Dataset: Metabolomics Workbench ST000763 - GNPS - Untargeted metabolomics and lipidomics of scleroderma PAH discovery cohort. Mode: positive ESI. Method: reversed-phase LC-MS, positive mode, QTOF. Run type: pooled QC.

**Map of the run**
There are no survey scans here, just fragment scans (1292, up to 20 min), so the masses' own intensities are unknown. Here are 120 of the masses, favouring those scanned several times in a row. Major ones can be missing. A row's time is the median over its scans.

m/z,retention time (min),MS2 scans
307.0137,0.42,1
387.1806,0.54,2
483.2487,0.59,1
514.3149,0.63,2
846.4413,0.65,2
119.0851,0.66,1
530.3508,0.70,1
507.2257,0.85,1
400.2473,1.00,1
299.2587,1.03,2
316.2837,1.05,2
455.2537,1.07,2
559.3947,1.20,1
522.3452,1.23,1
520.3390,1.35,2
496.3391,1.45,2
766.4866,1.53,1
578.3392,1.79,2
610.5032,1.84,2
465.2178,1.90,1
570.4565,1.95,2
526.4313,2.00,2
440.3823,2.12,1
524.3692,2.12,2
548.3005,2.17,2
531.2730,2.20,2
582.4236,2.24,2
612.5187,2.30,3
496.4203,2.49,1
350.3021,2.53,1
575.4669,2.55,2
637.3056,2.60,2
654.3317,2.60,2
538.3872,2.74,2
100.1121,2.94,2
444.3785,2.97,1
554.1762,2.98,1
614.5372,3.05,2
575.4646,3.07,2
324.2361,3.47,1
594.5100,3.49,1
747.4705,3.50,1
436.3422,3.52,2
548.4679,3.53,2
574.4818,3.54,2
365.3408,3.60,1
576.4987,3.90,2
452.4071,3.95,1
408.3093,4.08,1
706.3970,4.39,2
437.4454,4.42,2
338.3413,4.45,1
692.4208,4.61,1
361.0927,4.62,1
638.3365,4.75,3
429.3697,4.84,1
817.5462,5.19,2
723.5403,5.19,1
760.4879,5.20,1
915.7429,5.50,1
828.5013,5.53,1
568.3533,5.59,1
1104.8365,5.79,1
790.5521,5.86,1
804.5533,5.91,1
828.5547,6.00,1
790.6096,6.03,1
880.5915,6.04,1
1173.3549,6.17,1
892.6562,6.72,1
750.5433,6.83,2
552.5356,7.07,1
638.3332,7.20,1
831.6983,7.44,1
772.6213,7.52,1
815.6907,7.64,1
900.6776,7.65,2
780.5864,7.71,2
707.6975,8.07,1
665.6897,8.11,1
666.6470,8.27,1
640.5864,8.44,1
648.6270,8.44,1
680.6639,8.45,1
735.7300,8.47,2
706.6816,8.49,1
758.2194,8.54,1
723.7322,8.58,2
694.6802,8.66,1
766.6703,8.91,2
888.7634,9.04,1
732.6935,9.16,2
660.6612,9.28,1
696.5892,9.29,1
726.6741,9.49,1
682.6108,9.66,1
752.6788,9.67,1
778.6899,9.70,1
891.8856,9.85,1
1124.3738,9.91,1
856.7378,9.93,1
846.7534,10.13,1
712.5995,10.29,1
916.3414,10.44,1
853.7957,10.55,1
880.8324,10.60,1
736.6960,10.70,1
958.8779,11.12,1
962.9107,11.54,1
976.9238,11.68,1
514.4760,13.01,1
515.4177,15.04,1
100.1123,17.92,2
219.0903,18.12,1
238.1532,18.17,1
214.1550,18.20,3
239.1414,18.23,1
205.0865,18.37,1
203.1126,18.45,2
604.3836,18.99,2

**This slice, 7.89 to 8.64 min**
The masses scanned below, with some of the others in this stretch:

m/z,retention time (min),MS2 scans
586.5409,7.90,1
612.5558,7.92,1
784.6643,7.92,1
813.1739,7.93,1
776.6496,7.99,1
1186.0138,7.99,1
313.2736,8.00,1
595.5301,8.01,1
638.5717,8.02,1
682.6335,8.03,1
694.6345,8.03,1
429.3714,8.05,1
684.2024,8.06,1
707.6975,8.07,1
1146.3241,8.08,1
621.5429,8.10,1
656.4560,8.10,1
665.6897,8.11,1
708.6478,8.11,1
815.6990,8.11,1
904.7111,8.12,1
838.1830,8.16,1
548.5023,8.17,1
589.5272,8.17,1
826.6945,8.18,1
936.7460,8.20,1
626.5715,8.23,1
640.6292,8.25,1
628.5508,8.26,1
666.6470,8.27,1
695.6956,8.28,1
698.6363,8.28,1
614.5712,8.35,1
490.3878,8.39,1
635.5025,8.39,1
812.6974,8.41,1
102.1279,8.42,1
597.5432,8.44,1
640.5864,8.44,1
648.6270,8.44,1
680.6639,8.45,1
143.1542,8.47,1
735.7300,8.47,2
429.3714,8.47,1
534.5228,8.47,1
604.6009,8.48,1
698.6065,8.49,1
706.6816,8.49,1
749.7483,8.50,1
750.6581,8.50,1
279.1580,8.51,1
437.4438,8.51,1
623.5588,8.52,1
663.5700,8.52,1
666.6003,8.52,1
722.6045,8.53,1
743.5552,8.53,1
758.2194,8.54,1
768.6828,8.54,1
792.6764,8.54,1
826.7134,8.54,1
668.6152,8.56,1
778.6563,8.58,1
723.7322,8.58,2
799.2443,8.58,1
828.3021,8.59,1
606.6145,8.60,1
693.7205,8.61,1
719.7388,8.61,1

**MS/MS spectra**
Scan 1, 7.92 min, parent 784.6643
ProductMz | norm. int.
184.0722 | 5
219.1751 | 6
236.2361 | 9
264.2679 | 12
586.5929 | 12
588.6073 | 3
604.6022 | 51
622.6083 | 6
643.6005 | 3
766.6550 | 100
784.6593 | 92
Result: C46H89NO8, [M+H]+: HexCer 40:1;O2 or an isomer (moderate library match). Sum composition; the individual chains are not resolved. (hexosylceramide).
Assigned peaks:
- 264.2679: C18H34N+
- 643.6005: C43H79O3+
- 766.6550: C46H88NO7+ (loss of H2O)
- 784.6593: C46H90NO8+ precursor

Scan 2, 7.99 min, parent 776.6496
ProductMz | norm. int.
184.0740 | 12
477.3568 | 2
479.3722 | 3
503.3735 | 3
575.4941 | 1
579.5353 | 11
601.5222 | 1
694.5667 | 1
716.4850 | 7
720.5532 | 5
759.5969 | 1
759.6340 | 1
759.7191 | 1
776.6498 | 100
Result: Lipid: PC O-36:0 (C44H90NO7P, [M+H]+).
Assigned peaks:
- 184.0740: C5H15NO4P+
- 579.5353: C37H71O4+
- 776.6498: C44H91NO7P+ precursor

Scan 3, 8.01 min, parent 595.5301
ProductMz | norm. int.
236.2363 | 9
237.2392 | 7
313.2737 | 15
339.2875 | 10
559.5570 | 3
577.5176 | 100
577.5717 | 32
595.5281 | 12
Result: Ion C37H71O5+, likely [M+H]+ of C37H70O5; structure open. (p = 1.00). Likely class: Glycerolipids.
Assigned peaks:
- 313.2737: C19H37O3+
- 577.5176: C37H69O4+ (loss of H2O)
- 595.5281: C37H71O5+ precursor

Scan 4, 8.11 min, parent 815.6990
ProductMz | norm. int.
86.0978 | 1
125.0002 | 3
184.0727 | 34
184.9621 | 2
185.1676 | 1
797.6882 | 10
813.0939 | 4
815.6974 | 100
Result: sphingomyelin; SM 42:1;O2; C47H95N2O6P; [M+H]+.
Assigned peaks:
- 125.0002: C2H6O4P+
- 184.0727: C5H15NO4P+
- 797.6882: C47H94N2O5P+ (loss of H2O)
- 815.6974: C47H96N2O6P+ precursor

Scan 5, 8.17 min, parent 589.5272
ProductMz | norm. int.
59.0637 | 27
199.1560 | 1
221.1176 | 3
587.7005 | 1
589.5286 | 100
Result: Best ion formula, uncertain: C37H69N2O3+. This ion alone may not settle the call.

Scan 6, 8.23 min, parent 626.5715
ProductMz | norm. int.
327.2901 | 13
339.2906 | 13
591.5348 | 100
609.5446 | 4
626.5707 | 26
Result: Ion C38H76NO5+, likely [M+NH4]+ of C38H72O5; structure open. (p = 1.00). Likely class: Glycerolipids.
Assigned peaks:
- 327.2901: C20H39O3+
- 339.2906: C21H39O3+
- 591.5348: C38H71O4+ (loss of H2O + NH3)
- 626.5707: C38H76NO5+ precursor

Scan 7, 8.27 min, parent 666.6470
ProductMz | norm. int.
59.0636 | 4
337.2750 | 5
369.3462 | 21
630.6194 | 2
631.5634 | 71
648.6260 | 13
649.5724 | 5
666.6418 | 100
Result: Likely inorganic or metal-containing ion. This scan alone may not settle the call. (p = 0.78)

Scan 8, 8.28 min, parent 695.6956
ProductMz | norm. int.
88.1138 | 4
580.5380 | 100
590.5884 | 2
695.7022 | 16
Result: Likely inorganic or metal-containing ion. (p = 0.80)

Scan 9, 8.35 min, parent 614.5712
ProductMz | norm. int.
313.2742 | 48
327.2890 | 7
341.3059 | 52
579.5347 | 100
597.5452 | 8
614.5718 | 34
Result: diacylglycerol; DG 16:0_18:0; C37H72O5; [M+NH4]+.
Assigned peaks:
- 313.2742: C19H37O3+
- 327.2890: C20H39O3+
- 341.3059: C21H41O3+
- 579.5347: C37H71O4+ (loss of H2O + NH3)
- 597.5452: C37H73O5+ (loss of NH3)
- 614.5718: C37H76NO5+ precursor

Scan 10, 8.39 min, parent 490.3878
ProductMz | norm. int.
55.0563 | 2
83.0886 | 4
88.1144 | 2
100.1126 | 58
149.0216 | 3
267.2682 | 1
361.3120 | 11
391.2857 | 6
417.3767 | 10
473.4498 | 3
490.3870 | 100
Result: Best ion formula, uncertain: C30H52NO4+. (p = 0.65).
Assigned peaks:
- 100.1126: C6H14N+
- 361.3120: C24H41O2+
- 391.2857: C24H39O4+ (loss of C6H13N)
- 490.3870: C30H52NO4+ precursor

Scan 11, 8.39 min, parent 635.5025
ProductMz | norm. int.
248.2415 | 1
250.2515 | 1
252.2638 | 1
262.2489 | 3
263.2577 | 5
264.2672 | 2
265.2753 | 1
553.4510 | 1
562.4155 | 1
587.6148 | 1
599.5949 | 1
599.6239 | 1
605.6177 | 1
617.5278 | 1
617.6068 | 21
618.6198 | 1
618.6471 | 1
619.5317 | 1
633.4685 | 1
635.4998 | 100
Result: Appears at about the same time as scan 9, and the two masses fit one molecule, C37H72O5, as [M+NH4]+ there and [M+K]+ here. So this ion is probably C37H72KO5+.

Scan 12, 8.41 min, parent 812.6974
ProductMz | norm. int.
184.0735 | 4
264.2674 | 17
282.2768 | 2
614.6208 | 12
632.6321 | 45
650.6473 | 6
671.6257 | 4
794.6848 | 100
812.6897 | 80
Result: C48H93NO8, [M+H]+: HexCer 18:1;O2/24:0 or an isomer (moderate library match). Compound class: hexosylceramide.
Assigned peaks:
- 632.6321: C42H82NO2+
- 794.6848: C48H92NO7+ (loss of H2O)
- 812.6897: C48H94NO8+ precursor

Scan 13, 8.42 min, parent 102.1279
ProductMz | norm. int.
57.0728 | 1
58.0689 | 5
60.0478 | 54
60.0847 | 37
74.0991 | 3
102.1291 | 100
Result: Best ion formula, uncertain: C6H16N+.

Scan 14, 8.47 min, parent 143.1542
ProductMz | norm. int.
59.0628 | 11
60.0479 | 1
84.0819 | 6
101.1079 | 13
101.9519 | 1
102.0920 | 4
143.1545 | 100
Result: Ion C8H19N2+, likely [M+H]+ of C8H18N2; structure open. (p = 0.87). Likely class: Organonitrogen compounds.
Structure candidates for C8H18N2 [M+H]+, most likely first:
- 0.06 N,N'-di(propan-2-yl)ethene-1,2-diamine, CC(C)NC=CNC(C)C
- 0.06 N,N'-di(propan-2-yl)ethanimidamide, CC(=NC(C)C)NC(C)C
- 0.88 other
Assigned peaks:
- 84.0819: C5H10N+ (loss of C3H9N)
- 101.1079: C5H13N2+ (loss of C3H6)
- 143.1545: C8H19N2+ precursor

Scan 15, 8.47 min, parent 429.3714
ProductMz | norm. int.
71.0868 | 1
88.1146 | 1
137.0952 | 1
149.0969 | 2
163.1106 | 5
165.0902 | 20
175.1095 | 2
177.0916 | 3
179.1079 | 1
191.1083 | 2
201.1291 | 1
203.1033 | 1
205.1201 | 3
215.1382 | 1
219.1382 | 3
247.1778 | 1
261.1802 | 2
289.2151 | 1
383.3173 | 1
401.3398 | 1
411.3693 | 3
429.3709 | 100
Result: The ion is C29H49O2+. This scan alone may not settle the call.

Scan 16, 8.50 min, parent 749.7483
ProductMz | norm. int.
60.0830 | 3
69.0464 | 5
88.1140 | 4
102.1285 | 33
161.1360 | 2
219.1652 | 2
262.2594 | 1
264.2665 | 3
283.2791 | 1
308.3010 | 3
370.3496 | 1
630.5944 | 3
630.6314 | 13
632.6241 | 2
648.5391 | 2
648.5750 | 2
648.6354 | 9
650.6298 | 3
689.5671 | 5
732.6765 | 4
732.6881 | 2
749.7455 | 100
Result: Fragments with one fitting formula: 102.1285 C6H16N+. Candidate ion formulas, none certain: C48H97N2O3+ 0.11.

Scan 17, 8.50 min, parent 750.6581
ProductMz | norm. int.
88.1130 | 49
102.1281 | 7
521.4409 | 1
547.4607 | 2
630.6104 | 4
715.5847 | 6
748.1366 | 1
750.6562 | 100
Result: Best ion formula, uncertain: C46H88NO6+. This scan alone may not settle the call. (p = 0.69)

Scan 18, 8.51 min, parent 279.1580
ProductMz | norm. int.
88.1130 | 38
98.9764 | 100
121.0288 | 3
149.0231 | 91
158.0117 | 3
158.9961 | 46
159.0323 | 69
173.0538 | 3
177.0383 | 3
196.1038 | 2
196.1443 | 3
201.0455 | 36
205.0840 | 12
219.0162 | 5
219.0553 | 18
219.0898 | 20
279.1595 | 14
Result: Reads as calcium adduct ion (CaC10H27N2O4+). (p = 0.73)

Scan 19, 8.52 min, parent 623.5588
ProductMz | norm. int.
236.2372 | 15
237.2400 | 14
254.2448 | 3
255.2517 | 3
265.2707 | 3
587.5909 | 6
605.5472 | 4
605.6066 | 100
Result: The ion is C39H75O5+. Some main peaks are unassigned, so the spectrum may be mixed.

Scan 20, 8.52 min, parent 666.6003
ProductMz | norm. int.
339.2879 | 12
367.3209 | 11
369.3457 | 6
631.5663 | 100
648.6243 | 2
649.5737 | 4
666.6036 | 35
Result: Ion C41H80NO5+, likely [M+NH4]+ of C41H76O5; structure open. (p = 0.99). Likely class: Glycerolipids.
Assigned peaks:
- 367.3209: C23H43O3+
- 631.5663: C41H75O4+ (loss of H2O + NH3)
- 666.6036: C41H80NO5+ precursor

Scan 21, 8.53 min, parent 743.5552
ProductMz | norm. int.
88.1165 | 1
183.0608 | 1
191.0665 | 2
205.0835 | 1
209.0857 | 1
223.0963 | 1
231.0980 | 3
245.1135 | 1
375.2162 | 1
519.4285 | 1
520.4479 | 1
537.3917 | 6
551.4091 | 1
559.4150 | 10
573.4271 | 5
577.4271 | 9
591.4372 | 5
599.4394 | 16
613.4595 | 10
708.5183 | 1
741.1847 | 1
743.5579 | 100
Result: Best ion formula, uncertain: C47H76NaO5+. This ion alone may not settle the call. (p = 0.53).
Assigned peaks:
- 205.0835: C10H14NaO3+
- 223.0963: C12H15O4+
- 537.3917: C33H54NaO4+
- 573.4271: C37H58NaO3+
- 591.4372: C37H60NaO4+
- 613.4595: C40H62NaO3+
- 743.5579: C47H76NaO5+ precursor

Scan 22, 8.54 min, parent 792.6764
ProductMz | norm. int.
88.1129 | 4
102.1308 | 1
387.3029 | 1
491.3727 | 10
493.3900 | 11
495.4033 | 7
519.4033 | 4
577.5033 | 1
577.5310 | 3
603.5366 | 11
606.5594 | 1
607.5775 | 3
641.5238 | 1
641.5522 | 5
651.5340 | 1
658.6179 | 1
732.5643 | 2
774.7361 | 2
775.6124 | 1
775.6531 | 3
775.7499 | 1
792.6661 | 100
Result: Losses from the precursor: NH3 to 775.6531. Fragments with one fitting formula: 88.1129 C5H14N+.

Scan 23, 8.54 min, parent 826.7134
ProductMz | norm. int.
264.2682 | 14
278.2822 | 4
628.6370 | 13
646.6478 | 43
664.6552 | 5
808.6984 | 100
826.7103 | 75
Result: The ion is C49H96NO8+.

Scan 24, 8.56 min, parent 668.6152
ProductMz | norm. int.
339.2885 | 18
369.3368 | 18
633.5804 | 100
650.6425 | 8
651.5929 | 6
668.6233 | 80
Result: Ion C41H82NO5+, likely [M+NH4]+ of C41H78O5; structure open. (p = 1.00). Likely class: Glycerolipids.
Assigned peaks:
- 339.2885: C21H39O3+
- 369.3368: C23H45O3+
- 633.5804: C41H77O4+ (loss of H2O + NH3)
- 651.5929: C41H79O5+ (loss of NH3)
- 668.6233: C41H82NO5+ precursor

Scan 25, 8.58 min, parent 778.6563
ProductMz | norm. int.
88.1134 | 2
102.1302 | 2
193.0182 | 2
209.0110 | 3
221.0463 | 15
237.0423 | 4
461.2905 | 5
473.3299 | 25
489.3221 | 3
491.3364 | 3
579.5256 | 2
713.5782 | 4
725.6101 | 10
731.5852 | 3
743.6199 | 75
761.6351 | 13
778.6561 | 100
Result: Losses from the precursor: NH3 to 761.6351, H2O + NH3 to 743.6199.

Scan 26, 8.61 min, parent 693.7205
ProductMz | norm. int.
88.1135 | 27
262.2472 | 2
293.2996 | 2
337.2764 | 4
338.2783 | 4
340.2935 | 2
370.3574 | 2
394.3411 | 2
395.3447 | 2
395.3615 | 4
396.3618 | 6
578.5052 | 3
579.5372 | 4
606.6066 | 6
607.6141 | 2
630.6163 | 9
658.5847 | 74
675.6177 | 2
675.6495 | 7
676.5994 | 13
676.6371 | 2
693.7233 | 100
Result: Likely inorganic or metal-containing ion. This scan alone may not settle the call. (p = 0.78)

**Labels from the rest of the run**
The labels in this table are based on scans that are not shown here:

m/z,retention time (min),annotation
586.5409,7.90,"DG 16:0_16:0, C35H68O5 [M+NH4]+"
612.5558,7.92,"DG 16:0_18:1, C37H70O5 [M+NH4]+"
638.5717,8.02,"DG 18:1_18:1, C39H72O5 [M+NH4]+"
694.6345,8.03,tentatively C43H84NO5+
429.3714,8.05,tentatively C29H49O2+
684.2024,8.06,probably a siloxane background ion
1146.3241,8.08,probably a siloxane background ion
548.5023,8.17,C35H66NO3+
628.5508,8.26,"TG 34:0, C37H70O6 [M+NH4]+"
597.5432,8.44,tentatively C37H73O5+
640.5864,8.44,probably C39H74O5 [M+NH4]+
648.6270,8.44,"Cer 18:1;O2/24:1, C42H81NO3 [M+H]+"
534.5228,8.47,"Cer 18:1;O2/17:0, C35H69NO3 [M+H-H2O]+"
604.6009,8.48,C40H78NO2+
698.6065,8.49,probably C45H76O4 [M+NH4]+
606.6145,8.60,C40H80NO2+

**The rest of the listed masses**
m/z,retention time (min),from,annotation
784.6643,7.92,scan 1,"tentatively HexCer 40:1;O2 or an isomer, C46H89NO8 [M+H]+"
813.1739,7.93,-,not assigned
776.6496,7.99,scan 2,"PC O-36:0, C44H90NO7P [M+H]+"
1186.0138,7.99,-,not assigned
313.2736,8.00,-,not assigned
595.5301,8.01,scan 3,probably C37H70O5 [M+H]+
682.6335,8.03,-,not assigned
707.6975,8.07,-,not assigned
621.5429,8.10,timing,probably [M+H]+ of the molecule that gives 638.5717 (DG 18:1_18:1)
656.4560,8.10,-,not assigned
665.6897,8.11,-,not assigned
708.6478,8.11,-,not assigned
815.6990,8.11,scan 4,"SM 42:1;O2, C47H95N2O6P [M+H]+"
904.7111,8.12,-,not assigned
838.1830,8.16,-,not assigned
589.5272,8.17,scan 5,tentatively C37H69N2O3+
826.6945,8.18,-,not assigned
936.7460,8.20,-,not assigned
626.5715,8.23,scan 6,probably C38H72O5 [M+NH4]+
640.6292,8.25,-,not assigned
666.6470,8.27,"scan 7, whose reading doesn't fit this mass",not assigned
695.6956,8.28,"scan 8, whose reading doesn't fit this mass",not assigned
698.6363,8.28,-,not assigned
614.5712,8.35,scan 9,"DG 16:0_18:0, C37H72O5 [M+NH4]+"
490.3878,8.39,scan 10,tentatively C30H52NO4+
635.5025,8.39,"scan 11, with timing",probably [M+K]+ of the molecule that gives 614.5712 (DG 16:0_18:0)
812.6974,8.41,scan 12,"tentatively HexCer 18:1;O2/24:0 or an isomer, C48H93NO8 [M+H]+"
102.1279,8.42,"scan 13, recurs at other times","tentatively C6H16N+ (perhaps background, or a peak's tail)"
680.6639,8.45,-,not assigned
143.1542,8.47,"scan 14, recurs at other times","probably C8H18N2 [M+H]+ (perhaps background, or a peak's tail)"
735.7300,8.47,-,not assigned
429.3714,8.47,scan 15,probably C29H49O2+
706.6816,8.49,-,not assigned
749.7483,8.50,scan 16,not assigned
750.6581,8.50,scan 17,tentatively C46H88NO6+
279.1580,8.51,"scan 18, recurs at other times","probably a calcium adduct ion (perhaps background, or a peak's tail)"
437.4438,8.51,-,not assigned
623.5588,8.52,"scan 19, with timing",probably [M+H]+ of the molecule that gives 640.5864 (C39H74O5)
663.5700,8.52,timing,probably [M+H-H2O]+ of the molecule that gives 698.6065 (C45H76O4)
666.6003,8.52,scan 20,probably C41H76O5 [M+NH4]+
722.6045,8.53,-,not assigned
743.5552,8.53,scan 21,tentatively C47H76NaO5+
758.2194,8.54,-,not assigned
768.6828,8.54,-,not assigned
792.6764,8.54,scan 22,not assigned
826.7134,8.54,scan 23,probably C49H96NO8+
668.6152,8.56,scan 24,probably C41H78O5 [M+NH4]+
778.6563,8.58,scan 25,not assigned
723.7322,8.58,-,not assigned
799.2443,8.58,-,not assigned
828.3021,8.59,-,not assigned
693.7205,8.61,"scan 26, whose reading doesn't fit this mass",not assigned
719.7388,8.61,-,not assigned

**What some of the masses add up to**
- At 8.02 min, 2 masses probably come from one molecule, DG 18:1_18:1 (C39H72O5): 638.5717 [M+NH4]+ and 621.5429 [M+H]+.
- At 8.35 min, 2 masses probably come from one molecule, DG 16:0_18:0 (C37H72O5): 614.5712 [M+NH4]+ and 635.5025 [M+K]+.
- At 8.44 min, 2 masses probably come from one molecule, C39H74O5: 640.5864 [M+NH4]+ and 623.5588 [M+H]+.
- At 8.49 min, 2 masses probably come from one molecule, C45H76O4: 698.6065 [M+NH4]+ and 663.5700 [M+H-H2O]+.